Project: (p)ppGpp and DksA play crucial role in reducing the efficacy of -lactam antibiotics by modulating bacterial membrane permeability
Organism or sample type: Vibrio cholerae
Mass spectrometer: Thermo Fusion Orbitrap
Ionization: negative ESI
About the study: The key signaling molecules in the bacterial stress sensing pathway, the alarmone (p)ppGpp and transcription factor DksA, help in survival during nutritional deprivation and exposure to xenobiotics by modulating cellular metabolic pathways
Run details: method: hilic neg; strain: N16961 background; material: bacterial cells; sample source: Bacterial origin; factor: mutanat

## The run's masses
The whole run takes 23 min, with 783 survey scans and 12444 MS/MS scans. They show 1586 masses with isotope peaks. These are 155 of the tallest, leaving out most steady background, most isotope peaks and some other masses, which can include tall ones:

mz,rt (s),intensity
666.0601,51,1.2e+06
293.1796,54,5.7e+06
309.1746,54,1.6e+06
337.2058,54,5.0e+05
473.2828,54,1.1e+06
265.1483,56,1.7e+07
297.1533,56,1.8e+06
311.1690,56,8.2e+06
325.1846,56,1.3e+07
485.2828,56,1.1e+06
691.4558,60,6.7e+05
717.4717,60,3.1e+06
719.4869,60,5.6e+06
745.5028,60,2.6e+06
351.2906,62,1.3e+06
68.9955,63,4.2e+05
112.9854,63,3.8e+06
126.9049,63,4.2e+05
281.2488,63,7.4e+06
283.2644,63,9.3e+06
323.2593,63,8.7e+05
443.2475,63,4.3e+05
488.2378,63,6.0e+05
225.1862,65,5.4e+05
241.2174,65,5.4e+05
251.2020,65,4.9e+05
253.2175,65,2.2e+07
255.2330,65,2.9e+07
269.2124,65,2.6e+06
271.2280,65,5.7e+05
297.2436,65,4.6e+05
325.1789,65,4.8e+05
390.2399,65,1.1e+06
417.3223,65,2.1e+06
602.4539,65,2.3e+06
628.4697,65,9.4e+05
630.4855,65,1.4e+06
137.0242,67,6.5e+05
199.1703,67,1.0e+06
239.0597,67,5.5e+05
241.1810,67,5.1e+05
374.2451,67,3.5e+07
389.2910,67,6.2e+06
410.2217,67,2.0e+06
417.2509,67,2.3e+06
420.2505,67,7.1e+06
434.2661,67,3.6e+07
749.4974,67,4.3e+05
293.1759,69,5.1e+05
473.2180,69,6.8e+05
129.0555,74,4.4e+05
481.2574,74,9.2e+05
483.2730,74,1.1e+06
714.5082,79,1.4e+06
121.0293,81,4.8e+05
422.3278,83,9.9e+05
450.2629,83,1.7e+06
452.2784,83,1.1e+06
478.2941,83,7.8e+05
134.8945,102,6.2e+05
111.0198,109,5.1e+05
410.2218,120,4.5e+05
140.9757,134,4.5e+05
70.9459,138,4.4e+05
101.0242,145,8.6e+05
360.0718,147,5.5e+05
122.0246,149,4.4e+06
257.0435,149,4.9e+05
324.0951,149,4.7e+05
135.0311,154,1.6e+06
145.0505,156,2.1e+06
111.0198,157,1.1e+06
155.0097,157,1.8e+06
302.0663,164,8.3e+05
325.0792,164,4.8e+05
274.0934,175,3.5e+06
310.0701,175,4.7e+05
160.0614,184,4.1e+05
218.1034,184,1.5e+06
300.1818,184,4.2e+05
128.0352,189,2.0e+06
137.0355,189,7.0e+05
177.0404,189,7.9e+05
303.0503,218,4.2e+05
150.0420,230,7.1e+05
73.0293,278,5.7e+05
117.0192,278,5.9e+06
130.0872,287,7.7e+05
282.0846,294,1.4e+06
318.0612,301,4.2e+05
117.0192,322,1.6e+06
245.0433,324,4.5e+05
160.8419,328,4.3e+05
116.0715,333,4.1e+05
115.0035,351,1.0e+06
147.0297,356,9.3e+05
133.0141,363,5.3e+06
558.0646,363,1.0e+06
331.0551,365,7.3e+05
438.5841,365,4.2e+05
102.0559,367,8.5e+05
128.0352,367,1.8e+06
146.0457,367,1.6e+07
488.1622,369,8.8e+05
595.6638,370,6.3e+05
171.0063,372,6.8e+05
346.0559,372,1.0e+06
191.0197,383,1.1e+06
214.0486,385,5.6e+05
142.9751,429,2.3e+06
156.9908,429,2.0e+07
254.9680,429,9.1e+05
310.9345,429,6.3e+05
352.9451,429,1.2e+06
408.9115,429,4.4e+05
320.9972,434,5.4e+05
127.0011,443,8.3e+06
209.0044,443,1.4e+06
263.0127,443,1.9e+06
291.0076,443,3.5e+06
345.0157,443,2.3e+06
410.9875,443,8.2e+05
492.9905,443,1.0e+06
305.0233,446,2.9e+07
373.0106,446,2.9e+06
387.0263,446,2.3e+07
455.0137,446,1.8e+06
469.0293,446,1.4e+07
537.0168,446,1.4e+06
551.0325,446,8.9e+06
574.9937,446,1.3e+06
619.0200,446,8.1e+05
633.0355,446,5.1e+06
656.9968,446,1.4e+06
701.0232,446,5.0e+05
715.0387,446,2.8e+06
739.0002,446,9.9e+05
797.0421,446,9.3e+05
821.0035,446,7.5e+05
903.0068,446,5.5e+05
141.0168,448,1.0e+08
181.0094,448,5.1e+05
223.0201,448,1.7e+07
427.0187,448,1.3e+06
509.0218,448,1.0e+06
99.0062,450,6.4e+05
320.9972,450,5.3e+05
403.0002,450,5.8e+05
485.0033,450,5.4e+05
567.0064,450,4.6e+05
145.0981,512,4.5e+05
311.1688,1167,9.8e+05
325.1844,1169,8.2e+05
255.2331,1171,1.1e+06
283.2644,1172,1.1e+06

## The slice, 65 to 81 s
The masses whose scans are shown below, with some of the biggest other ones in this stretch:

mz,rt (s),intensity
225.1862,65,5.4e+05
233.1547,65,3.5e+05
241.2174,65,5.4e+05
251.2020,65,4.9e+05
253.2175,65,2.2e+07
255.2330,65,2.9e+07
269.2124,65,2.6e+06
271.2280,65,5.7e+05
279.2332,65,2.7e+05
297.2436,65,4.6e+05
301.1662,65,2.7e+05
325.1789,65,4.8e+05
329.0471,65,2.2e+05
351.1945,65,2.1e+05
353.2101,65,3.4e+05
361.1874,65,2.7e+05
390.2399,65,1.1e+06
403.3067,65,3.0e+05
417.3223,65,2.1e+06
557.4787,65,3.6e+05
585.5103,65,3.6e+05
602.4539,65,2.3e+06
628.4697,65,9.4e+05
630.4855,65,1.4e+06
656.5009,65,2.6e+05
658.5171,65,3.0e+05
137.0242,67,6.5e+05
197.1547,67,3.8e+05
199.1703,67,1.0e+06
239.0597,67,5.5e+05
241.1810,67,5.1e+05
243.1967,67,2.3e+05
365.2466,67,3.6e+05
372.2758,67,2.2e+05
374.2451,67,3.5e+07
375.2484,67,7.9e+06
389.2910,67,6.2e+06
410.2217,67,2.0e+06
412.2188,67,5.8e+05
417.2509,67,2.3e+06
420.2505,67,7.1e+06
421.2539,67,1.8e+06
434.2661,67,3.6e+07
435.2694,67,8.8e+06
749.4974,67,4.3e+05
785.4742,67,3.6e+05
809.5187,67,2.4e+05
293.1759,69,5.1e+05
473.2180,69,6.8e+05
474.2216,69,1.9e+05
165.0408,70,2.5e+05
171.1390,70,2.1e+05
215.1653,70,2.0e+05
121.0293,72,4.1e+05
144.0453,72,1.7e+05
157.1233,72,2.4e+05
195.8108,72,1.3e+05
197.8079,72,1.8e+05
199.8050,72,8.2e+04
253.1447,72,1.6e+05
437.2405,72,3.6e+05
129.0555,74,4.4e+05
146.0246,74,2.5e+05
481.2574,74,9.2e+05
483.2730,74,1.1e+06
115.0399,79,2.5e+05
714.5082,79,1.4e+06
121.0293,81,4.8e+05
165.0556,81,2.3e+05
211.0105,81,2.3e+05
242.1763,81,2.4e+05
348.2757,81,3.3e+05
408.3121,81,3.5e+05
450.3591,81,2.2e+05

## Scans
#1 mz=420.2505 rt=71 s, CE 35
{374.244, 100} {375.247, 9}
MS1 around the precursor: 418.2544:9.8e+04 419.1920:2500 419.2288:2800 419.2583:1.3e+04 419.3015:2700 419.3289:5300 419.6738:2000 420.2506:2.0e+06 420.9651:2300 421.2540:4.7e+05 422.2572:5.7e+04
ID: The ion is C22H34N3O5-. Confidence 0.96. Likely class: Benzene and substituted derivatives.
Annotated peaks: 374.244 C21H32N3O3- (loss of CH2O2)

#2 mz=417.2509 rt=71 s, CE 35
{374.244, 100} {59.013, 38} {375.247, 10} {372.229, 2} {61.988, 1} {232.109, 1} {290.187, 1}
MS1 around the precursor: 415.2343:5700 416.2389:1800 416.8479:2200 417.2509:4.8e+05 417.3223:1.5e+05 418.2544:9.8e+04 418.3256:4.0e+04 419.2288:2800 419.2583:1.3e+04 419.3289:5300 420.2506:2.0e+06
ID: Losses from the precursor: HNCO to 374.244. Tentative formulas, best first: C22H33N4O4-, score 0.82. If right, neutral C22H34N4O4, [M-H]-. Assuming C22H33N4O4-: fragment formulas: 374.244 C21H32N3O3-, 59.013 C2H3O2-. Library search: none.

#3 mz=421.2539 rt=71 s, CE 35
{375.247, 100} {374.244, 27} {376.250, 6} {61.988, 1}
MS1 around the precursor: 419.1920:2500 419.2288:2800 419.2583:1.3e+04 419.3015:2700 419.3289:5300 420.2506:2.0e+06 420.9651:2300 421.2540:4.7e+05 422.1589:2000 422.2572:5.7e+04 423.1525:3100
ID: The ion is C22H34N3O5-. What was isolated is the M+1 isotope of that ion.

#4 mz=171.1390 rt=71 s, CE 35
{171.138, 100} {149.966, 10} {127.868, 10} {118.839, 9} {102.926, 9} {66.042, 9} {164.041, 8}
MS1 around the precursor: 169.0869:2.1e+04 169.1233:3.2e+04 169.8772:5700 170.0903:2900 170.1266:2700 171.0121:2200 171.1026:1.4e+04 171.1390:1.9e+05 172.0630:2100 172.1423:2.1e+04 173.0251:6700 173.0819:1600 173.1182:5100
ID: Ion formula probably C10H19O2-.

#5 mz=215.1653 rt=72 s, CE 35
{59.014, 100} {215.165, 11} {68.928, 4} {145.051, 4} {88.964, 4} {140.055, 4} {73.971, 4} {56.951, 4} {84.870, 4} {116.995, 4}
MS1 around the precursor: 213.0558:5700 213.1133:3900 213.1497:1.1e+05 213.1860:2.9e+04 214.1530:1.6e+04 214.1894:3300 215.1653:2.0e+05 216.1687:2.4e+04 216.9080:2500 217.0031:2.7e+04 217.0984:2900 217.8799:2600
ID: Tentatively 3-hydroxylauric acid, CCCCCCCCCC(O)CC(=O)O or a related isomer (C12H24O3, [M-H]-). Confidence 0.56.
Annotated peaks: 59.014 C2H3O2- | 215.165 C12H23O3- precursor

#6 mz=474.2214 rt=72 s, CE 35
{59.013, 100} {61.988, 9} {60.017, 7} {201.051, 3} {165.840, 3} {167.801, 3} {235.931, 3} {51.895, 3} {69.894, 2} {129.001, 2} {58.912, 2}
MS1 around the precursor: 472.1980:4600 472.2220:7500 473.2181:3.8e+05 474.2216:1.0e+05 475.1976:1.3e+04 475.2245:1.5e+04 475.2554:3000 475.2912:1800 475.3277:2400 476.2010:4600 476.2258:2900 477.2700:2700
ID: Ion formula probably C26H33O8-. What was isolated is the M+1 isotope of that ion. Confidence 0.88.

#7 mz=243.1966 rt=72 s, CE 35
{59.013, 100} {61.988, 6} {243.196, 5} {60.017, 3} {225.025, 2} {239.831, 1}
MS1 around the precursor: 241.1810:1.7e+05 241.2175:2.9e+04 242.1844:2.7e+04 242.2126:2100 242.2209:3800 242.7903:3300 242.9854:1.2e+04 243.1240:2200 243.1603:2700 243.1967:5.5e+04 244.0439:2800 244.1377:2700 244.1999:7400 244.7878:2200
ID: Tentatively hydroxytetradecanoate, CCCCCCCCCCCC(O)CC(=O)O or a related isomer (C14H28O3, [M-H]-). Confidence 0.64.
Annotated peaks: 59.013 C2H3O2- | 243.196 C14H27O3- precursor

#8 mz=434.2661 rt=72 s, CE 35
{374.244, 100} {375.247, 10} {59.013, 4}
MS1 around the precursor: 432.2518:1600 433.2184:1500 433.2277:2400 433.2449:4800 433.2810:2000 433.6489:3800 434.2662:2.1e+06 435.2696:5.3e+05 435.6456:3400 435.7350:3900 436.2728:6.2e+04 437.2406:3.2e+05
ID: C23H36N3O5-; most likely C21H33N3O3 as [M+CH3COO]-. No structure assigned. Confidence 0.78. Likely class: Benzene and substituted derivatives.
Annotated peaks: 59.013 C2H3O2- | 374.244 C21H32N3O3- (loss of C2H4O2)
Candidates for C21H33N3O3 [M+CH3COO]-, with the chance of each: CC(C)(C)C(=O)Nc1cc(NC(=O)C(C)(C)C)cc(NC(=O)C(C)(C)C)c1 (0.31) | N-[3,5-bis(3-methylbutanoylamino)phenyl]-3-methylbutanamide, CC(C)CC(=O)Nc1cc(NC(=O)CC(C)C)cc(NC(=O)CC(C)C)c1 (0.04) | not listed (0.65)

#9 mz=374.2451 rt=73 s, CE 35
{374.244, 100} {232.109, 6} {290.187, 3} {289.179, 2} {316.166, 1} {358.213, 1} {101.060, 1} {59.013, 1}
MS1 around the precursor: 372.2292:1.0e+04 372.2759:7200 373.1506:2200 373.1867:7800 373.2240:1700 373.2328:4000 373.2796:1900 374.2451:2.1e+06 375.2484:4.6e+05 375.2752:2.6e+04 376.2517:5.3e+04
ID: Appears at about the same time as scan 8, and the two masses fit one molecule, C21H33N3O3, as [M+CH3COO]- there and [M-H]- here. The ion is then C21H32N3O3-.
Annotated peaks: 59.013 C2H3O2- | 101.060 C5H9O2- | 232.109 C12H14N3O2- | 290.187 C16H24N3O2- (loss of C5H8O) | 316.166 C17H22N3O3- (loss of C4H10) | 358.213 C20H28N3O3- (loss of CH4) | 374.244 C21H32N3O3- precursor

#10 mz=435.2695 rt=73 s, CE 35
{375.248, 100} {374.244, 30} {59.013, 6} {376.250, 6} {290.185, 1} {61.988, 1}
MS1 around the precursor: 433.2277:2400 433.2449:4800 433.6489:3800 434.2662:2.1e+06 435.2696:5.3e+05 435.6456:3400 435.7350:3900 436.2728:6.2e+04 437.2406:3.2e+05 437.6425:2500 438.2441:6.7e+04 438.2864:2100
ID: Ion formula probably C23H36N3O5-. What was isolated is the M+1 isotope of that ion.

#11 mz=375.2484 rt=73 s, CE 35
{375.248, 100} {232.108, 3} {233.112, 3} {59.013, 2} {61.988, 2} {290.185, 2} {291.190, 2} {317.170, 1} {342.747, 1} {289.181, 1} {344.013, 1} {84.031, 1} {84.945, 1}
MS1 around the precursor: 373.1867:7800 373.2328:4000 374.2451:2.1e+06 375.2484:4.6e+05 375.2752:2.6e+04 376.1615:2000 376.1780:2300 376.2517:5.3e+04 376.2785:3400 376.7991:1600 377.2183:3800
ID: Ion formula probably C21H32N3O3-. Confidence 0.88. Likely class: Benzene and substituted derivatives. What was isolated is the M+1 isotope of that ion.

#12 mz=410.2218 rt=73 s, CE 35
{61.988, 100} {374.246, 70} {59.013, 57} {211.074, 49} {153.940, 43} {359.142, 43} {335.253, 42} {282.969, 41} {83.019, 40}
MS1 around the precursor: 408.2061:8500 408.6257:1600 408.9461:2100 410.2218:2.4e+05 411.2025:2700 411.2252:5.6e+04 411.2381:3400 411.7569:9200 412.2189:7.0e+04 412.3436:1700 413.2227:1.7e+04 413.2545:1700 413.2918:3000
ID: Comes out with scan 8, and the two masses fit one molecule, C21H33N3O3, as [M+CH3COO]- there and [M+Cl]- here. The ion is then C21H33ClN3O3-.

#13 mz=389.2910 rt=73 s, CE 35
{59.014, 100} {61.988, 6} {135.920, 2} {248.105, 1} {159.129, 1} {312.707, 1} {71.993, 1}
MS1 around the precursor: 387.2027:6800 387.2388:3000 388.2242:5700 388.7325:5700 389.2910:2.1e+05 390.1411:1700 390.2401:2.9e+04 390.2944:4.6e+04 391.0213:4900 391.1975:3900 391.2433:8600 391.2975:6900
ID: The ion is C21H41O6-. Confidence 0.94.
Annotated peaks: 59.014 C2H3O2-

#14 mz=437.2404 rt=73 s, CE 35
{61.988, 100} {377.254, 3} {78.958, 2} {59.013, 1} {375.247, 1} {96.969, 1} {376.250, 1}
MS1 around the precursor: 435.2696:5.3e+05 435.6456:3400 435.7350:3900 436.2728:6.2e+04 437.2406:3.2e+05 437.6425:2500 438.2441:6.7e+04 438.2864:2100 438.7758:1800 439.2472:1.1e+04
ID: Tentative formulas, best first: C21H33N4O6-, score 0.67. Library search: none.

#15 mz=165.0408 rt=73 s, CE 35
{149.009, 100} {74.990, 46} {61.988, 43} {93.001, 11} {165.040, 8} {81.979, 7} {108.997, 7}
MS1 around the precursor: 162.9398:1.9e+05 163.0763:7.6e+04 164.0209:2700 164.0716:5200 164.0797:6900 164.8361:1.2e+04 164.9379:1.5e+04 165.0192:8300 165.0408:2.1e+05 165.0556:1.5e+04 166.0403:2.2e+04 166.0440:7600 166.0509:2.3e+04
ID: Ion formula probably C5H9O6-. A better scan would help confirm this. Confidence 0.69.
Annotated peaks: 149.009 C4H5O6- (loss of CH4) | 165.040 C5H9O6- precursor

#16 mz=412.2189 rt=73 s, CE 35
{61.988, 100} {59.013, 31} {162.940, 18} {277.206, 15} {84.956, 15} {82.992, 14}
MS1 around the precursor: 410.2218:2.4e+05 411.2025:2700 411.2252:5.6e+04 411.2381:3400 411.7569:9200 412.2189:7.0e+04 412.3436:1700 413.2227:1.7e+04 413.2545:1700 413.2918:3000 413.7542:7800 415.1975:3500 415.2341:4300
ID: Ion formula probably C21H33ClN3O3-. What was isolated is the M+2 isotope of that ion. Confidence 0.73.

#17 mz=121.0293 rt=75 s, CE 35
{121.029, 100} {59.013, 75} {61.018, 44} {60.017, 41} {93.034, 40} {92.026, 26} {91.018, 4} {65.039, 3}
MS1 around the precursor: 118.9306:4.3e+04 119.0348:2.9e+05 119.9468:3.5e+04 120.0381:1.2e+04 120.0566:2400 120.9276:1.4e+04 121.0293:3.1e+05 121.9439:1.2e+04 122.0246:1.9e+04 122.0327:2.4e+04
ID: C7H5O2-; most likely C7H6O2 as [M-H]-. No structure assigned.

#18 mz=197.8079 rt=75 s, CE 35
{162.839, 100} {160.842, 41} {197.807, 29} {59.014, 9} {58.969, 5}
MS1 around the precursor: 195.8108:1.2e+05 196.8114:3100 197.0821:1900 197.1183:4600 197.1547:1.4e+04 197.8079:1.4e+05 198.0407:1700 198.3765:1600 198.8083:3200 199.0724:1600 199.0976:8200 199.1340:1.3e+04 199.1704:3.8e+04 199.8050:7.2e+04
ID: Reads as inorganic or metal-containing ion. Confidence 0.80.

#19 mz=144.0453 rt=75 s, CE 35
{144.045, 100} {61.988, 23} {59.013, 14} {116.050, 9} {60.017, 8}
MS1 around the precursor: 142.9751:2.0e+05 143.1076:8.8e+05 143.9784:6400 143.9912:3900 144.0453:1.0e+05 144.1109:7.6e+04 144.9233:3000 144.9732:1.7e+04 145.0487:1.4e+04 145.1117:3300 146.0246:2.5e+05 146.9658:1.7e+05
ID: Ion formula probably C9H6NO-.

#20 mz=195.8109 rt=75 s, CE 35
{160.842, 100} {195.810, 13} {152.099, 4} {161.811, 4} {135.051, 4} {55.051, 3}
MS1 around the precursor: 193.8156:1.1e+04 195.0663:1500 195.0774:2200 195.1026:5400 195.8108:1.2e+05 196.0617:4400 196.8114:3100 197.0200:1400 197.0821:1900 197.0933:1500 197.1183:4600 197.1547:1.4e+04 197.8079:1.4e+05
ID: Reads as inorganic or metal-containing ion. Confidence 0.65.

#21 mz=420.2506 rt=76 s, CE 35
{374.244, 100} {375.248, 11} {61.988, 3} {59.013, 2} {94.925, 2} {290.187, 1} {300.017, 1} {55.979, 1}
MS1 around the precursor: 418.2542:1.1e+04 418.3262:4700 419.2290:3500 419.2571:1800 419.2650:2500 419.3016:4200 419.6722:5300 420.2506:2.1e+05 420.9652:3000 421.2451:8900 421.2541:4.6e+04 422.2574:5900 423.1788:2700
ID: Appears at about the same time as scan 8, and together they fit one molecule, C21H33N3O3, as [M+CH3COO]- there and [M+HCOO]- here. So this ion is probably C22H34N3O5-.
Annotated peaks: 374.244 C21H32N3O3- (loss of CH2O2)

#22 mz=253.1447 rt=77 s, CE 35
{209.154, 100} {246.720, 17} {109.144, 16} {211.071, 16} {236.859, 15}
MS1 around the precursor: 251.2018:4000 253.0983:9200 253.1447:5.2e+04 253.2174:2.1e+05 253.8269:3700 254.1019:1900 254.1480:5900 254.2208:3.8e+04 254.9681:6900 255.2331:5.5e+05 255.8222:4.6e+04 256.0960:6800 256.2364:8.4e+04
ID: C14H21O4-; most likely C14H22O4 as [M-H]-. No structure assigned. Confidence 0.77. The spectrum may be mixed.
Annotated peaks: 209.154 C13H21O2- (loss of CO2)
Candidates for C14H22O4 [M-H]-, with the chance of each: C=C1C(=O)OC(CCCCCCCC)C1C(=O)O (0.26) | 4-methyl-2-octyl-5-oxo-2H-furan-3-carboxylic acid, CCCCCCCCC1OC(=O)C(C)=C1C(=O)O (0.03) | not listed (0.71)

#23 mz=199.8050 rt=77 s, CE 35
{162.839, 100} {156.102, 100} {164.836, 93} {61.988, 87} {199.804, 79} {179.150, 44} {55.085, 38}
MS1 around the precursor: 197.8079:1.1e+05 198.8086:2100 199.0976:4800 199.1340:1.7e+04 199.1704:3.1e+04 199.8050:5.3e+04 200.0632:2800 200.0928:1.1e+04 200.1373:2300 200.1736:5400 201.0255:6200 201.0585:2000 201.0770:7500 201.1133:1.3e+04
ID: Reads as inorganic or metal-containing ion. Confidence 0.80. The spectrum may be mixed.

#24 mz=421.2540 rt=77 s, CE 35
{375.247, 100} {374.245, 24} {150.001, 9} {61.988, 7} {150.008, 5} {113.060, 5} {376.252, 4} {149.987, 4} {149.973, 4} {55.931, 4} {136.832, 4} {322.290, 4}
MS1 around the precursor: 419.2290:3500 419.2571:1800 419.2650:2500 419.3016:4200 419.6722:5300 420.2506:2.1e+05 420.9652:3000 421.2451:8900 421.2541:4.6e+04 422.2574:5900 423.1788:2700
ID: The ion is C22H34N3O5-. What was isolated is the M+1 isotope of that ion.

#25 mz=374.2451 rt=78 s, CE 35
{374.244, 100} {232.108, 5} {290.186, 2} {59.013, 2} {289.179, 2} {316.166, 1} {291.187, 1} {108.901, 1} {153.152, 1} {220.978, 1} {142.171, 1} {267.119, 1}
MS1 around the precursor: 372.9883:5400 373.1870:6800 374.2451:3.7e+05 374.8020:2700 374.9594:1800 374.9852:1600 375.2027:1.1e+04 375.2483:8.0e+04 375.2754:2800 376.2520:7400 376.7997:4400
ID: Elutes with scan 8, and together they fit one molecule, C21H33N3O3, as [M+CH3COO]- there and [M-H]- here. So this ion is probably C21H32N3O3-.
Annotated peaks: 59.013 C2H3O2- | 232.108 C12H14N3O2- | 289.179 C16H23N3O2-• | 290.186 C16H24N3O2- (loss of C5H8O) | 316.166 C17H22N3O3- (loss of C4H10) | 374.244 C21H32N3O3- precursor

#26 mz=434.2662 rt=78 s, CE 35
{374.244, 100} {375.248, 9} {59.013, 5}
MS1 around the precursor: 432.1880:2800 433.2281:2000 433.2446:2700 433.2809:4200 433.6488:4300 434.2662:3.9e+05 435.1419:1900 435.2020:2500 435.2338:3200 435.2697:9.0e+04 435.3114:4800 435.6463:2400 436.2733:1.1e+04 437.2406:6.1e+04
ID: C23H36N3O5-; most likely C21H33N3O3 as [M+CH3COO]-. No structure assigned. Confidence 0.78. Likely class: Benzene and substituted derivatives.
Annotated peaks: 59.013 C2H3O2- | 374.244 C21H32N3O3- (loss of C2H4O2)
Candidates for C21H33N3O3 [M+CH3COO]-, with the chance of each: CC(C)(C)C(=O)Nc1cc(NC(=O)C(C)(C)C)cc(NC(=O)C(C)(C)C)c1 (0.31) | N-[3,5-bis(3-methylbutanoylamino)phenyl]-3-methylbutanamide, CC(C)CC(=O)Nc1cc(NC(=O)CC(C)C)cc(NC(=O)CC(C)C)c1 (0.04) | not listed (0.65)

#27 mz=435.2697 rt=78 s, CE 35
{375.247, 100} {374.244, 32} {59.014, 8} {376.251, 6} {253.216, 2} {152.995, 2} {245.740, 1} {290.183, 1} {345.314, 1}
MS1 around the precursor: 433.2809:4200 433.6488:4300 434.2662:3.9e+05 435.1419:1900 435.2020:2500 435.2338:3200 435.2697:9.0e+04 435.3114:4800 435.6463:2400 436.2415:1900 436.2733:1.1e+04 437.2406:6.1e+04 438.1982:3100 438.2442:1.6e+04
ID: Ion formula probably C23H36N3O5-. What was isolated is the M+1 isotope of that ion.

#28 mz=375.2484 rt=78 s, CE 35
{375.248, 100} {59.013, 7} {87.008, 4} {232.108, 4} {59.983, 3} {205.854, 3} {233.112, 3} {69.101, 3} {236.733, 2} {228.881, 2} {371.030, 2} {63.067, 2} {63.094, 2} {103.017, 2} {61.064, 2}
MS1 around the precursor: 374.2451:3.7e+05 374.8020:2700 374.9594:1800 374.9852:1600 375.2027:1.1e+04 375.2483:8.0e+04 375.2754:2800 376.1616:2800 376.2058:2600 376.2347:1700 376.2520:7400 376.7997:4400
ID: Ion formula probably C21H32N3O3-. What was isolated is the M+1 isotope of that ion.

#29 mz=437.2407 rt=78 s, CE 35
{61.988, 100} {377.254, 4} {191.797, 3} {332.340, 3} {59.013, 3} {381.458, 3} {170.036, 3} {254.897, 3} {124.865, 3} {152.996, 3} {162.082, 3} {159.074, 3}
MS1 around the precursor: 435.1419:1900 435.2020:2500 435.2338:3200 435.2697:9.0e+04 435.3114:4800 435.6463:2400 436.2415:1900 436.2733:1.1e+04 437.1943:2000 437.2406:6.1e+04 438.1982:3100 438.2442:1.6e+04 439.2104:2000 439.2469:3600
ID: Tentative formulas, best first: C21H33N4O6-, score 0.24. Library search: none.

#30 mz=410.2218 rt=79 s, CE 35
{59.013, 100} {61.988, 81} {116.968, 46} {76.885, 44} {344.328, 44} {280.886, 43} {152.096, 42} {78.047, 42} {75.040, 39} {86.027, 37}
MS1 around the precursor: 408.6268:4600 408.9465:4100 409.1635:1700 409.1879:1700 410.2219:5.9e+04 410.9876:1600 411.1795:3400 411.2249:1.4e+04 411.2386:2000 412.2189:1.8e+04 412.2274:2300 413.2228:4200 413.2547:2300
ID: Elutes with scan 8, and the two masses fit one molecule, C21H33N3O3, as [M+CH3COO]- there and [M+Cl]- here. So this ion is probably C21H33ClN3O3-.
Annotated peaks: 59.013 C2H3O2- | 78.047 C6H6-• | 152.096 C5H15ClN3-

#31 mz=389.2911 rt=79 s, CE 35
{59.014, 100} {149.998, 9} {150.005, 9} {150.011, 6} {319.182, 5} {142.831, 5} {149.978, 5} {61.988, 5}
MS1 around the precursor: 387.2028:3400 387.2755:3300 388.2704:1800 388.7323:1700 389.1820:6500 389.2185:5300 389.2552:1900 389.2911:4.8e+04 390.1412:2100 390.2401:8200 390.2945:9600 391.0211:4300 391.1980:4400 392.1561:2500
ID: The ion is C21H41O6-. Confidence 0.96.
Annotated peaks: 59.014 C2H3O2-

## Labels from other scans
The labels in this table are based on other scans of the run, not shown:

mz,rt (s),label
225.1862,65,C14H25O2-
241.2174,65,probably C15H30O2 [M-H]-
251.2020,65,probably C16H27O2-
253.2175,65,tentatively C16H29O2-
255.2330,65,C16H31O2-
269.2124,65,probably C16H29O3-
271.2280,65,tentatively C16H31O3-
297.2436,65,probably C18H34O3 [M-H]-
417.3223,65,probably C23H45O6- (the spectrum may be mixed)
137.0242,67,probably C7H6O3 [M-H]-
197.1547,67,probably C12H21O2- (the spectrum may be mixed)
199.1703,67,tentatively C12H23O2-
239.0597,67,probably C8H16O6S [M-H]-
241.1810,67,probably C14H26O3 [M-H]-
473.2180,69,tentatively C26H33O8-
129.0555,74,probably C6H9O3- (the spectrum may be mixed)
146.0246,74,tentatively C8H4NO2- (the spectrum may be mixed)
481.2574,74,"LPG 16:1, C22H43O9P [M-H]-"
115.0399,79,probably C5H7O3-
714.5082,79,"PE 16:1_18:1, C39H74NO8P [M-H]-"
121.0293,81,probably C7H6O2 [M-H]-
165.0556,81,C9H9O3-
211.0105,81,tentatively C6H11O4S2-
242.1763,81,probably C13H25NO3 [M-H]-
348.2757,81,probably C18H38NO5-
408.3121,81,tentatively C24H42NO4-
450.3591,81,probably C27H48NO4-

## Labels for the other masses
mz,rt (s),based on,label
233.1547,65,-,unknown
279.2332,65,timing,probably [M-H-H2O]- of the molecule that gives 297.2436 (C18H34O3)
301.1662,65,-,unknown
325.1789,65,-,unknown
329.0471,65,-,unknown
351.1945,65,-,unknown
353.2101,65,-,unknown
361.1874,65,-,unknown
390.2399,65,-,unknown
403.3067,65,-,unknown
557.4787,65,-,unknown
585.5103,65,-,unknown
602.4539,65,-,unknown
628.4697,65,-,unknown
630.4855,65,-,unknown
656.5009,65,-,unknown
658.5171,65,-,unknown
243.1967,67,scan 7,"tentatively hydroxytetradecanoate or an isomer, C14H28O3 [M-H]-"
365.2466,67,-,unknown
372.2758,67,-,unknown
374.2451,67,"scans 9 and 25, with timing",probably [M-H]- of the molecule that gives 434.2661 (C21H33N3O3)
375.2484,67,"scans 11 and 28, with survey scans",probably an isotope peak of 374.2451
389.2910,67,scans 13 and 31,C21H41O6-
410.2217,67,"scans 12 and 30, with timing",probably [M+Cl]- of the molecule that gives 434.2661 (C21H33N3O3)
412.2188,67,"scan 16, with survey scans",probably an isotope peak of 410.2217
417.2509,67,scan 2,unknown
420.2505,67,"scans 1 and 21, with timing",probably [M+HCOO]- of the molecule that gives 434.2661 (C21H33N3O3)
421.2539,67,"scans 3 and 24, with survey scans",probably an isotope peak of 420.2505
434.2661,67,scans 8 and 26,probably C21H33N3O3 [M+CH3COO]-
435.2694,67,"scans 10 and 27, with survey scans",probably an isotope peak of 434.2661
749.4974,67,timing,probably [2M-H]- of the molecule that gives 434.2661 (C21H33N3O3)
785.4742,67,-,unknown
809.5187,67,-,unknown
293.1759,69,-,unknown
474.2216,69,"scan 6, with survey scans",probably an isotope peak of 473.2180
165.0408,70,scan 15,tentatively C5H9O6-
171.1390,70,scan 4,tentatively C10H19O2-
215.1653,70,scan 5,"tentatively 3-hydroxylauric acid or an isomer, C12H24O3 [M-H]-"
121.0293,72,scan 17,probably C7H6O2 [M-H]-
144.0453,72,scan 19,tentatively C9H6NO-
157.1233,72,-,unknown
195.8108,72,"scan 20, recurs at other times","probably an inorganic or metal-containing ion (perhaps background, or a peak's tail)"
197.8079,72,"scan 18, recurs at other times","probably an inorganic or metal-containing ion (perhaps background, or a peak's tail)"
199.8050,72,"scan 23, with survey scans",probably an isotope peak of 197.8079
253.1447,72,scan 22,probably C14H22O4 [M-H]- (the spectrum may be mixed)
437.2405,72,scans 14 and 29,unknown
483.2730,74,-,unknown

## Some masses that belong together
- At 65 s, 2 masses probably come from one molecule, C18H34O3: 297.2436 [M-H]- and 279.2332 [M-H-H2O]-.
- At 67 s, 5 masses probably come from one molecule, C21H33N3O3: 434.2661 [M+CH3COO]-, 374.2451 [M-H]-, 420.2505 [M+HCOO]-, 410.2217 [M+Cl]- and 749.4974 [2M-H]-.